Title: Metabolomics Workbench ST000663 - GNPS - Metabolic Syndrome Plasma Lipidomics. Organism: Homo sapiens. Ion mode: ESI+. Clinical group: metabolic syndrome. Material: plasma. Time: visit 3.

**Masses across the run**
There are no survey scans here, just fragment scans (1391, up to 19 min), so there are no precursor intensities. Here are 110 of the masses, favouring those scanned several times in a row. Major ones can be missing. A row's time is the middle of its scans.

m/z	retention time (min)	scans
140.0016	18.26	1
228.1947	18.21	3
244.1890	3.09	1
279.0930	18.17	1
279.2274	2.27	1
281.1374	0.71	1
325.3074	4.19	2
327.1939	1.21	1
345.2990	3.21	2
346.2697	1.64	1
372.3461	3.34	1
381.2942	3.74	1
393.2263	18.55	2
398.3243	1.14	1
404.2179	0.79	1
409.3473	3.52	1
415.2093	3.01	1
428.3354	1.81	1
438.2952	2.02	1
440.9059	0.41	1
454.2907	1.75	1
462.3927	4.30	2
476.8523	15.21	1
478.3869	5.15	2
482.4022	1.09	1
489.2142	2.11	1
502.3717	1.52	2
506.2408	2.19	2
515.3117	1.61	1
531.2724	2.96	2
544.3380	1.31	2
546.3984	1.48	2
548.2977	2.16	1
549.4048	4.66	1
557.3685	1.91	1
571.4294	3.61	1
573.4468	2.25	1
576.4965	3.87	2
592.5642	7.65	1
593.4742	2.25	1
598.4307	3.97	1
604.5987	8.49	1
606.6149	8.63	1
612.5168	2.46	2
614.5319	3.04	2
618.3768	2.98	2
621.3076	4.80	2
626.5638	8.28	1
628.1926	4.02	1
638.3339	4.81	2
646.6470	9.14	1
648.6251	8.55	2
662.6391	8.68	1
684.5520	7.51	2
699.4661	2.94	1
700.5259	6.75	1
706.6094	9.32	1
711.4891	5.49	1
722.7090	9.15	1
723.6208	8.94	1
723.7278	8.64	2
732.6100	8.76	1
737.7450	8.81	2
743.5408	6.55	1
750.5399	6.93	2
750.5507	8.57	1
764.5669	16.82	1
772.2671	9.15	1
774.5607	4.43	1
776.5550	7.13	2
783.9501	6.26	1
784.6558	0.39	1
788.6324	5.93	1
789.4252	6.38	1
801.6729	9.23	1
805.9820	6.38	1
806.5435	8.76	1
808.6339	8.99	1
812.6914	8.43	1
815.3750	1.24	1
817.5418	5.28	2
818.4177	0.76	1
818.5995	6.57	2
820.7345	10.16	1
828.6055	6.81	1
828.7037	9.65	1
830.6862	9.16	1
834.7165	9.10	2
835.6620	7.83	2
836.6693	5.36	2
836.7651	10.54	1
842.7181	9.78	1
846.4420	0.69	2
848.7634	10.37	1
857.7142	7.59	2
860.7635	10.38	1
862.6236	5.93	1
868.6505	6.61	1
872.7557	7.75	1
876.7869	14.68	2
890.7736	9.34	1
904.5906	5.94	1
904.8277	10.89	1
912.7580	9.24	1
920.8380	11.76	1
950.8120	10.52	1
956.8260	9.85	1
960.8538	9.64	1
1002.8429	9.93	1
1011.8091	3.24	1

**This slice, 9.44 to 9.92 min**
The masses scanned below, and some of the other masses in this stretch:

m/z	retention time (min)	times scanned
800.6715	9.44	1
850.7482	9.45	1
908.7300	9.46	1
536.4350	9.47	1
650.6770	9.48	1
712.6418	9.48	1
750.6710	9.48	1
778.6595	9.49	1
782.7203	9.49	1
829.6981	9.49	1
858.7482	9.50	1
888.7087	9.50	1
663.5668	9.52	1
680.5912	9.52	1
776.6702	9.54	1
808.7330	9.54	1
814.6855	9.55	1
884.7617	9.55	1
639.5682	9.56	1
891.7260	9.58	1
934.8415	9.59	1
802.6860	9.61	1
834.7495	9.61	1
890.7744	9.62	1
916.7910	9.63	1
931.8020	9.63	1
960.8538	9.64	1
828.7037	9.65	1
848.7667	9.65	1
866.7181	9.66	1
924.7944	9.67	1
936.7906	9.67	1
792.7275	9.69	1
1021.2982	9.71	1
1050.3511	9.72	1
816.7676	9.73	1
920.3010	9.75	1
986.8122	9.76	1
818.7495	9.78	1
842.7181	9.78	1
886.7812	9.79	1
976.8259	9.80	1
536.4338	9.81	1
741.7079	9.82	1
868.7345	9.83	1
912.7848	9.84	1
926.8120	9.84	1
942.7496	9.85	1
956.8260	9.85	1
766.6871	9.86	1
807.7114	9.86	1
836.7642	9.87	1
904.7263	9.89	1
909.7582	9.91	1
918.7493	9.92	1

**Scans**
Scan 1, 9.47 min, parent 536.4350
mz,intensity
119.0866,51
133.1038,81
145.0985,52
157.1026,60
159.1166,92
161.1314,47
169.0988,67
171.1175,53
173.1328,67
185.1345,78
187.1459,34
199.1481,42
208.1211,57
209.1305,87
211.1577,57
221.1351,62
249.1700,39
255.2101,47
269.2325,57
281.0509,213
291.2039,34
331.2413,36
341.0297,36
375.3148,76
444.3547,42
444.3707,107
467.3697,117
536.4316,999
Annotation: Fragments with one fitting formula: 173.1328 C13H17+, 171.1175 C13H15+, 159.1166 C12H15+. Formula: undetermined. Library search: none.

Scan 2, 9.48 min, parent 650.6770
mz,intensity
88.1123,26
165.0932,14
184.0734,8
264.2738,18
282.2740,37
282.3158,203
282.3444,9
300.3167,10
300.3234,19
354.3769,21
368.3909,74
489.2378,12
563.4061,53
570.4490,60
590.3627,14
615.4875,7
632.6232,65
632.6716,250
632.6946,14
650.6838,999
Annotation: Ion formula probably C43H88NO2+. A better scan would help confirm this. Confidence 0.80.
Assigned peaks: 650.6838 C43H88NO2+ precursor; 632.6716 C43H86NO+; 282.3158 C19H40N+; 88.1123 C5H14N+

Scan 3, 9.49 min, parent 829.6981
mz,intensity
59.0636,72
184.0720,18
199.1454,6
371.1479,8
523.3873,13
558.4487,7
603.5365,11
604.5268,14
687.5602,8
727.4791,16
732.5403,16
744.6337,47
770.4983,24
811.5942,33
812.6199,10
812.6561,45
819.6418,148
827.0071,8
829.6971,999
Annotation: Ion formula probably C51H93N2O6+. Another ion of the same compound would help confirm this.

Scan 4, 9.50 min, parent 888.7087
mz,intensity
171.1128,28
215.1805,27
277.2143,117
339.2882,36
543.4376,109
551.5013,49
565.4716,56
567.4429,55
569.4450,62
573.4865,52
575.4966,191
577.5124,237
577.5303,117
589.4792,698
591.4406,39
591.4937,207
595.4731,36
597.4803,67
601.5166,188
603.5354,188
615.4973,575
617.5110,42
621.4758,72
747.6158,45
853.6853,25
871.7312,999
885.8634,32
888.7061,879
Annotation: Composition C57H94NO6+; not identified further.

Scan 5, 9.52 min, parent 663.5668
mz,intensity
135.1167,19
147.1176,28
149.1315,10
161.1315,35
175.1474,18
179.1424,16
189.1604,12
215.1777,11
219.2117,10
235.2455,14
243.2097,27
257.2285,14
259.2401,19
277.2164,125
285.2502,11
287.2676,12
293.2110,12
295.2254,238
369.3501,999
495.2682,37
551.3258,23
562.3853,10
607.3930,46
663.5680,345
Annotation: Likely formula C45H74O3 ([M+H]+, ion C45H75O3+). Confidence 0.99.
Assigned peaks: 663.5680 C45H75O3+ precursor; 369.3501 C27H45+; 295.2254 C18H31O3+; 277.2164 C18H29O2+
Ranked candidates for C45H74O3 [M+H]+: CCCCCc1oc(CCCCCCC(=O)OC2CCC3(C)C(=CCC4C3CCC3(C)C(C(C)CCCC(C)C)CCC43)C2)c(C)c1C (0.14); not listed (0.86)

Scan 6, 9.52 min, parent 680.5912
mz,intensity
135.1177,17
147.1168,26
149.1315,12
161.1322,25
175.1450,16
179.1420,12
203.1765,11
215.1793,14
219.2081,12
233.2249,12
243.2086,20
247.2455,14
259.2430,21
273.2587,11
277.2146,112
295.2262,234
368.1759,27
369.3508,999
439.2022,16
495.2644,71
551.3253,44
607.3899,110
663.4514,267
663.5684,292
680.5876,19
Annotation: Elutes with scan 5, and together they fit one molecule, C45H74O3, as [M+H]+ there and [M+NH4]+ here. The ion is then C45H78NO3+.
Assigned peaks: 663.5684 C45H75O3+; 369.3508 C27H45+; 295.2262 C18H31O3+; 277.2146 C18H29O2+

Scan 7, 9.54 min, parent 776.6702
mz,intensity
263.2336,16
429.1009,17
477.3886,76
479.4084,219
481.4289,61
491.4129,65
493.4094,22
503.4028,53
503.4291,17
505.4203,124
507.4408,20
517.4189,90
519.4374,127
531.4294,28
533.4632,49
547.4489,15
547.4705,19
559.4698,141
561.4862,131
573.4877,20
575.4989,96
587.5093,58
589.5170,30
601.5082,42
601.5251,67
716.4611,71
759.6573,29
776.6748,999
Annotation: Composition C48H90NO6+; not identified further. Confidence 0.98.
Assigned peaks: 776.6748 C48H90NO6+ precursor; 601.5082 C38H67NO4+•; 589.5170 C38H69O4+; 573.4877 C37H65O4+; 561.4862 C36H65O4+; 559.4698 C36H63O4+; 547.4705 C35H63O4+; 531.4294 C33H57NO4+•; 519.4374 C33H59O4+; 507.4408 C32H59O4+; 503.4291 C29H59O6+; 493.4094 C30H55NO4+•; 479.4084 C30H55O4+

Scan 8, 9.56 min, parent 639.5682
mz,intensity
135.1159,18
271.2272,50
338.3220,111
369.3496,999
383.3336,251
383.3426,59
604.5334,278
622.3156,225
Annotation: Ion formula probably C43H75O3+. Another ion of the same compound would help confirm this. Confidence 0.78.
Assigned peaks: 369.3496 C27H45+; 271.2272 C16H31O3+

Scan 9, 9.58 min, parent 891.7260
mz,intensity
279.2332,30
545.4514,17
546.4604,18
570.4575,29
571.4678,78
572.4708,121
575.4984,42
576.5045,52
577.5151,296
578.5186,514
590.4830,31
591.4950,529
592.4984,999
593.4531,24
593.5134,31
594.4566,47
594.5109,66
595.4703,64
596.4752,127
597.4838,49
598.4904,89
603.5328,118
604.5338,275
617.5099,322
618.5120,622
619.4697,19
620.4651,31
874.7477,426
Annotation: Composition C57H96NO6+; not identified further. What was isolated is the M+1 isotope of that ion.

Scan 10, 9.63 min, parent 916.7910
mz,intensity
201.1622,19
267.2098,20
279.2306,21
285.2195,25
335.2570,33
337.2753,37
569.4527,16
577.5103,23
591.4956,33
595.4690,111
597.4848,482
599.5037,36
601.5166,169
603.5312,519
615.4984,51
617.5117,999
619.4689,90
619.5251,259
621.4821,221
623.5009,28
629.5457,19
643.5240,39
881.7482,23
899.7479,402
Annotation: Likely formula C57H102O7 ([M+NH4]+, ion C57H106NO7+). Confidence 0.95.
Assigned peaks: 617.5117 C39H69O5+; 615.4984 C39H67O5+; 603.5312 C39H71O4+; 601.5166 C39H69O4+

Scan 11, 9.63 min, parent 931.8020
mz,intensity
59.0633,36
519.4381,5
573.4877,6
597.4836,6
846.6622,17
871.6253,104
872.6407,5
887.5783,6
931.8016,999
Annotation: Composition C57H107N2O7+; not identified further. Another ion of the same compound would help confirm this.

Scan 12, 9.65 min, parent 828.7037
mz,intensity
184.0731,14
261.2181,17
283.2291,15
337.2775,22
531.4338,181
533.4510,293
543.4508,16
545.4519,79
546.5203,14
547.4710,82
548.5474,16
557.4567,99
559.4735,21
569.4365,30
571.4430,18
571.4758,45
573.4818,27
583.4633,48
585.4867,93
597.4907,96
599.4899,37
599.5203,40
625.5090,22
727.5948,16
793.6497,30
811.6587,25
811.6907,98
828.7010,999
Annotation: Lipid: TG 49:5 (C52H90O6, [M+NH4]+). Only the total of carbons and double bonds is known.
Assigned peaks: 828.7010 C52H94NO6+ precursor; 599.4899 C38H65NO4+•; 597.4907 C39H65O4+; 585.4867 C38H65O4+; 559.4735 C36H63O4+; 557.4567 C36H61O4+; 547.4710 C35H63O4+

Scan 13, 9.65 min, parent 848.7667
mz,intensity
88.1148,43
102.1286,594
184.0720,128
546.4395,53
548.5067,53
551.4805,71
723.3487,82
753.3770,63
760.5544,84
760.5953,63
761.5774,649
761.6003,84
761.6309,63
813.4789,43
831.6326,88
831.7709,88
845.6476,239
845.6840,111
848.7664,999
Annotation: Ion formula probably C53H102NO6+. A better scan would help confirm this.

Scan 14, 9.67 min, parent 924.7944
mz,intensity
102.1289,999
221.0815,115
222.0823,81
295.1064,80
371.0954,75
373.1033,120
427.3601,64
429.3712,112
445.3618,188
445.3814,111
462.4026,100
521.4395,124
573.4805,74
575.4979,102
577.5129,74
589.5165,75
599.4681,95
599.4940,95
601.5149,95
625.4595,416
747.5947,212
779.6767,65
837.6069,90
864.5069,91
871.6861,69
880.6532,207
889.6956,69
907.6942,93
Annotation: Ion formula probably C59H106NO6+.

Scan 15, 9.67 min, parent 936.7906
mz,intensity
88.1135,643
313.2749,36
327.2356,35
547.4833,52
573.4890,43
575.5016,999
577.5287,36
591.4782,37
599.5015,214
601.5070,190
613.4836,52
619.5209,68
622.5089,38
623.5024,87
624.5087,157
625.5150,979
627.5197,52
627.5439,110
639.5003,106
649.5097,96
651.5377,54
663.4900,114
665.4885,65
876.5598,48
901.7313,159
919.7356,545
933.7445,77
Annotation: Likely formula C60H102O6 ([M+NH4]+, ion C60H106NO6+). A better scan would help confirm this. Confidence 0.77.
Assigned peaks: 651.5377 C43H71O4+; 639.5003 C41H67O5+; 625.5150 C41H69O4+; 624.5087 C41H68O4+•; 623.5024 C41H67O4+; 613.4836 C39H65O5+; 601.5070 C38H67NO4+•; 599.5015 C39H67O4+; 575.5016 C37H67O4+; 573.4890 C37H65O4+

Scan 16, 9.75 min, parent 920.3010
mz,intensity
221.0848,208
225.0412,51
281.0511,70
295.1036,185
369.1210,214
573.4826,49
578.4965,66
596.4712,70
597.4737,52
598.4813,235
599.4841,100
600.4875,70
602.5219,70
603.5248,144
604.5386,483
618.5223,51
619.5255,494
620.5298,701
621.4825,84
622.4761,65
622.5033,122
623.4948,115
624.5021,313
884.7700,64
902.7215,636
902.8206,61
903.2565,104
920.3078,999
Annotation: Reads as siloxane background ion. A better scan would help confirm this. Confidence 0.92.

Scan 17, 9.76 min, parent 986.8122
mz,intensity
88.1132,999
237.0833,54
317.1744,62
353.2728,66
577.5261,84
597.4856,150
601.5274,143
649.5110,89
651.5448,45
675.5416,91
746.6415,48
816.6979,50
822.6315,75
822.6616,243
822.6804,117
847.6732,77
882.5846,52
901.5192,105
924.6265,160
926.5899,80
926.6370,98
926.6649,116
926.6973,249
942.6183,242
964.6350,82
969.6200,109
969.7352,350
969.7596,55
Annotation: Ion formula probably C64H108NO6+.

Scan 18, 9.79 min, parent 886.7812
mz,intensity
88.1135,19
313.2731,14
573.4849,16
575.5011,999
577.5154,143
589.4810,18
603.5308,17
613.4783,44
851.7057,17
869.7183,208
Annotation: Likely formula C56H100O6 ([M+NH4]+, ion C56H104NO6+). Confidence 0.99. Class: Glycerolipids.
Assigned peaks: 577.5154 C37H69O4+; 575.5011 C37H67O4+

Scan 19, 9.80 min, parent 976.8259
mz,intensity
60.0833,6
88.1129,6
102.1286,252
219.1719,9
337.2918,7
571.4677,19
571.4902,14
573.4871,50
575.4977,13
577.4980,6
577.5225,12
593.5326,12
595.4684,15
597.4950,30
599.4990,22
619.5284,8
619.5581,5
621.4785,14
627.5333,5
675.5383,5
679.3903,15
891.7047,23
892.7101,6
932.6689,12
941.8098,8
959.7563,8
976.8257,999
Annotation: Ion formula probably C63H110NO6+. Confidence 0.80.
Assigned peaks: 976.8257 C63H110NO6+ precursor; 595.4684 C39H63O4+; 573.4871 C37H65O4+

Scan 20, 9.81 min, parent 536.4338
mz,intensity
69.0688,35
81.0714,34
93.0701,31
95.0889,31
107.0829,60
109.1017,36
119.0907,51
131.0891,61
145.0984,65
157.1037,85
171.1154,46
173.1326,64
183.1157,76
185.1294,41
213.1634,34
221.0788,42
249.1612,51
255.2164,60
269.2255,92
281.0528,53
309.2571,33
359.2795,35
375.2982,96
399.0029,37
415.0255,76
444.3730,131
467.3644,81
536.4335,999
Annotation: Fragments with one fitting formula: 173.1326 C13H17+, 109.1017 C8H13+, 93.0701 C7H9+. Formula: undetermined. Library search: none.

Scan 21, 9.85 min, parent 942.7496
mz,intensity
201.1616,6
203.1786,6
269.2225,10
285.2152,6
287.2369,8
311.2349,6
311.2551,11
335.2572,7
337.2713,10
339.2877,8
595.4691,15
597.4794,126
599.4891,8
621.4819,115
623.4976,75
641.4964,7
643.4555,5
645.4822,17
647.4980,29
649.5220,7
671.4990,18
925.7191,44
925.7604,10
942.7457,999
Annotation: The ion is best explained as C61H100NO6+.
Assigned peaks: 942.7457 C61H100NO6+ precursor; 671.4990 C45H67O4+; 595.4691 C39H63O4+; 339.2877 C21H39O3+; 335.2572 C21H35O3+; 311.2349 C22H31O+; 287.2369 C20H31O+; 203.1786 C15H23+

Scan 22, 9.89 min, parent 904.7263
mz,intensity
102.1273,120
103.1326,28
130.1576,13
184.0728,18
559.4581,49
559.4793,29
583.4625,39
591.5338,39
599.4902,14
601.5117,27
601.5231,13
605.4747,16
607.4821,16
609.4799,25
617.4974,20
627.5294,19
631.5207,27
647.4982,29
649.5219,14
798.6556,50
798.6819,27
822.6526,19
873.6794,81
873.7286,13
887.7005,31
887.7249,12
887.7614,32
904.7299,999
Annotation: Mass differences fit NH3 to 887.7005. Fragments with one fitting formula: 102.1273 C6H16N+. Formula: undetermined. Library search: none.

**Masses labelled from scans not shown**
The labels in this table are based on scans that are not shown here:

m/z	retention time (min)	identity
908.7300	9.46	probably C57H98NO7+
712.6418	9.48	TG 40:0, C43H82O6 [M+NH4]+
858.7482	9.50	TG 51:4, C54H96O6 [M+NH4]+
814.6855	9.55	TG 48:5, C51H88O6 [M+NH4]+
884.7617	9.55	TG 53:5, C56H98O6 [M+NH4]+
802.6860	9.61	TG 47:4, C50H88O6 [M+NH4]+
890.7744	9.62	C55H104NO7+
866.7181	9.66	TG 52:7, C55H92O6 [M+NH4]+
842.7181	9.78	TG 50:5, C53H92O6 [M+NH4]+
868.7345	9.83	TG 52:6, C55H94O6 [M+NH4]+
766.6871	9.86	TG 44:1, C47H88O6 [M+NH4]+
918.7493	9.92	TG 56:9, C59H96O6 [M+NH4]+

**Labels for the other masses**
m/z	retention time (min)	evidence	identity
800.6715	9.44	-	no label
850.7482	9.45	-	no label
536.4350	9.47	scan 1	no label
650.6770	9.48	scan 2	tentatively C43H88NO2+
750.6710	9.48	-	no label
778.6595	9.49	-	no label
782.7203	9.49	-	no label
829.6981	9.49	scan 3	tentatively C51H93N2O6+
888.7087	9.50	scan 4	probably C57H94NO6+
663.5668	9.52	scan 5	probably C45H74O3 [M+H]+
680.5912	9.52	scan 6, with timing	probably [M+NH4]+ of the molecule that gives 663.5668 (C45H74O3)
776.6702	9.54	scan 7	C48H90NO6+
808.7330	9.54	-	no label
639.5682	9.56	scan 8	tentatively C43H75O3+
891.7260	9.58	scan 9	perhaps an isotope peak of C57H96NO6+
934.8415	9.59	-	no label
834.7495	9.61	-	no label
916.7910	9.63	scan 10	probably C57H102O7 [M+NH4]+
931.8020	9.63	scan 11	probably C57H107N2O7+
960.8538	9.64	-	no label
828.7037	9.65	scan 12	TG 49:5, C52H90O6 [M+NH4]+
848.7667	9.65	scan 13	tentatively C53H102NO6+
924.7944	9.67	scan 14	tentatively C59H106NO6+
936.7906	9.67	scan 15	probably C60H102O6 [M+NH4]+
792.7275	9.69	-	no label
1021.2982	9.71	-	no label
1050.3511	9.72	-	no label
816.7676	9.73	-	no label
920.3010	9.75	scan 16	probably a siloxane background ion
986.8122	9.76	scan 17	tentatively C64H108NO6+
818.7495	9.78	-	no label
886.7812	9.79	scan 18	probably C56H100O6 [M+NH4]+
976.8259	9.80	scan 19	tentatively C63H110NO6+
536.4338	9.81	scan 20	no label
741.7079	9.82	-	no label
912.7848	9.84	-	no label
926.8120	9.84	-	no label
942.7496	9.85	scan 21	C61H100NO6+
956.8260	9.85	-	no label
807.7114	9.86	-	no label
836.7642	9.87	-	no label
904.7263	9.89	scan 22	no label
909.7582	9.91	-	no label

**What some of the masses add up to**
- At 9.52 min, 2 masses probably come from one molecule, C45H74O3: 663.5668 [M+H]+ and 680.5912 [M+NH4]+.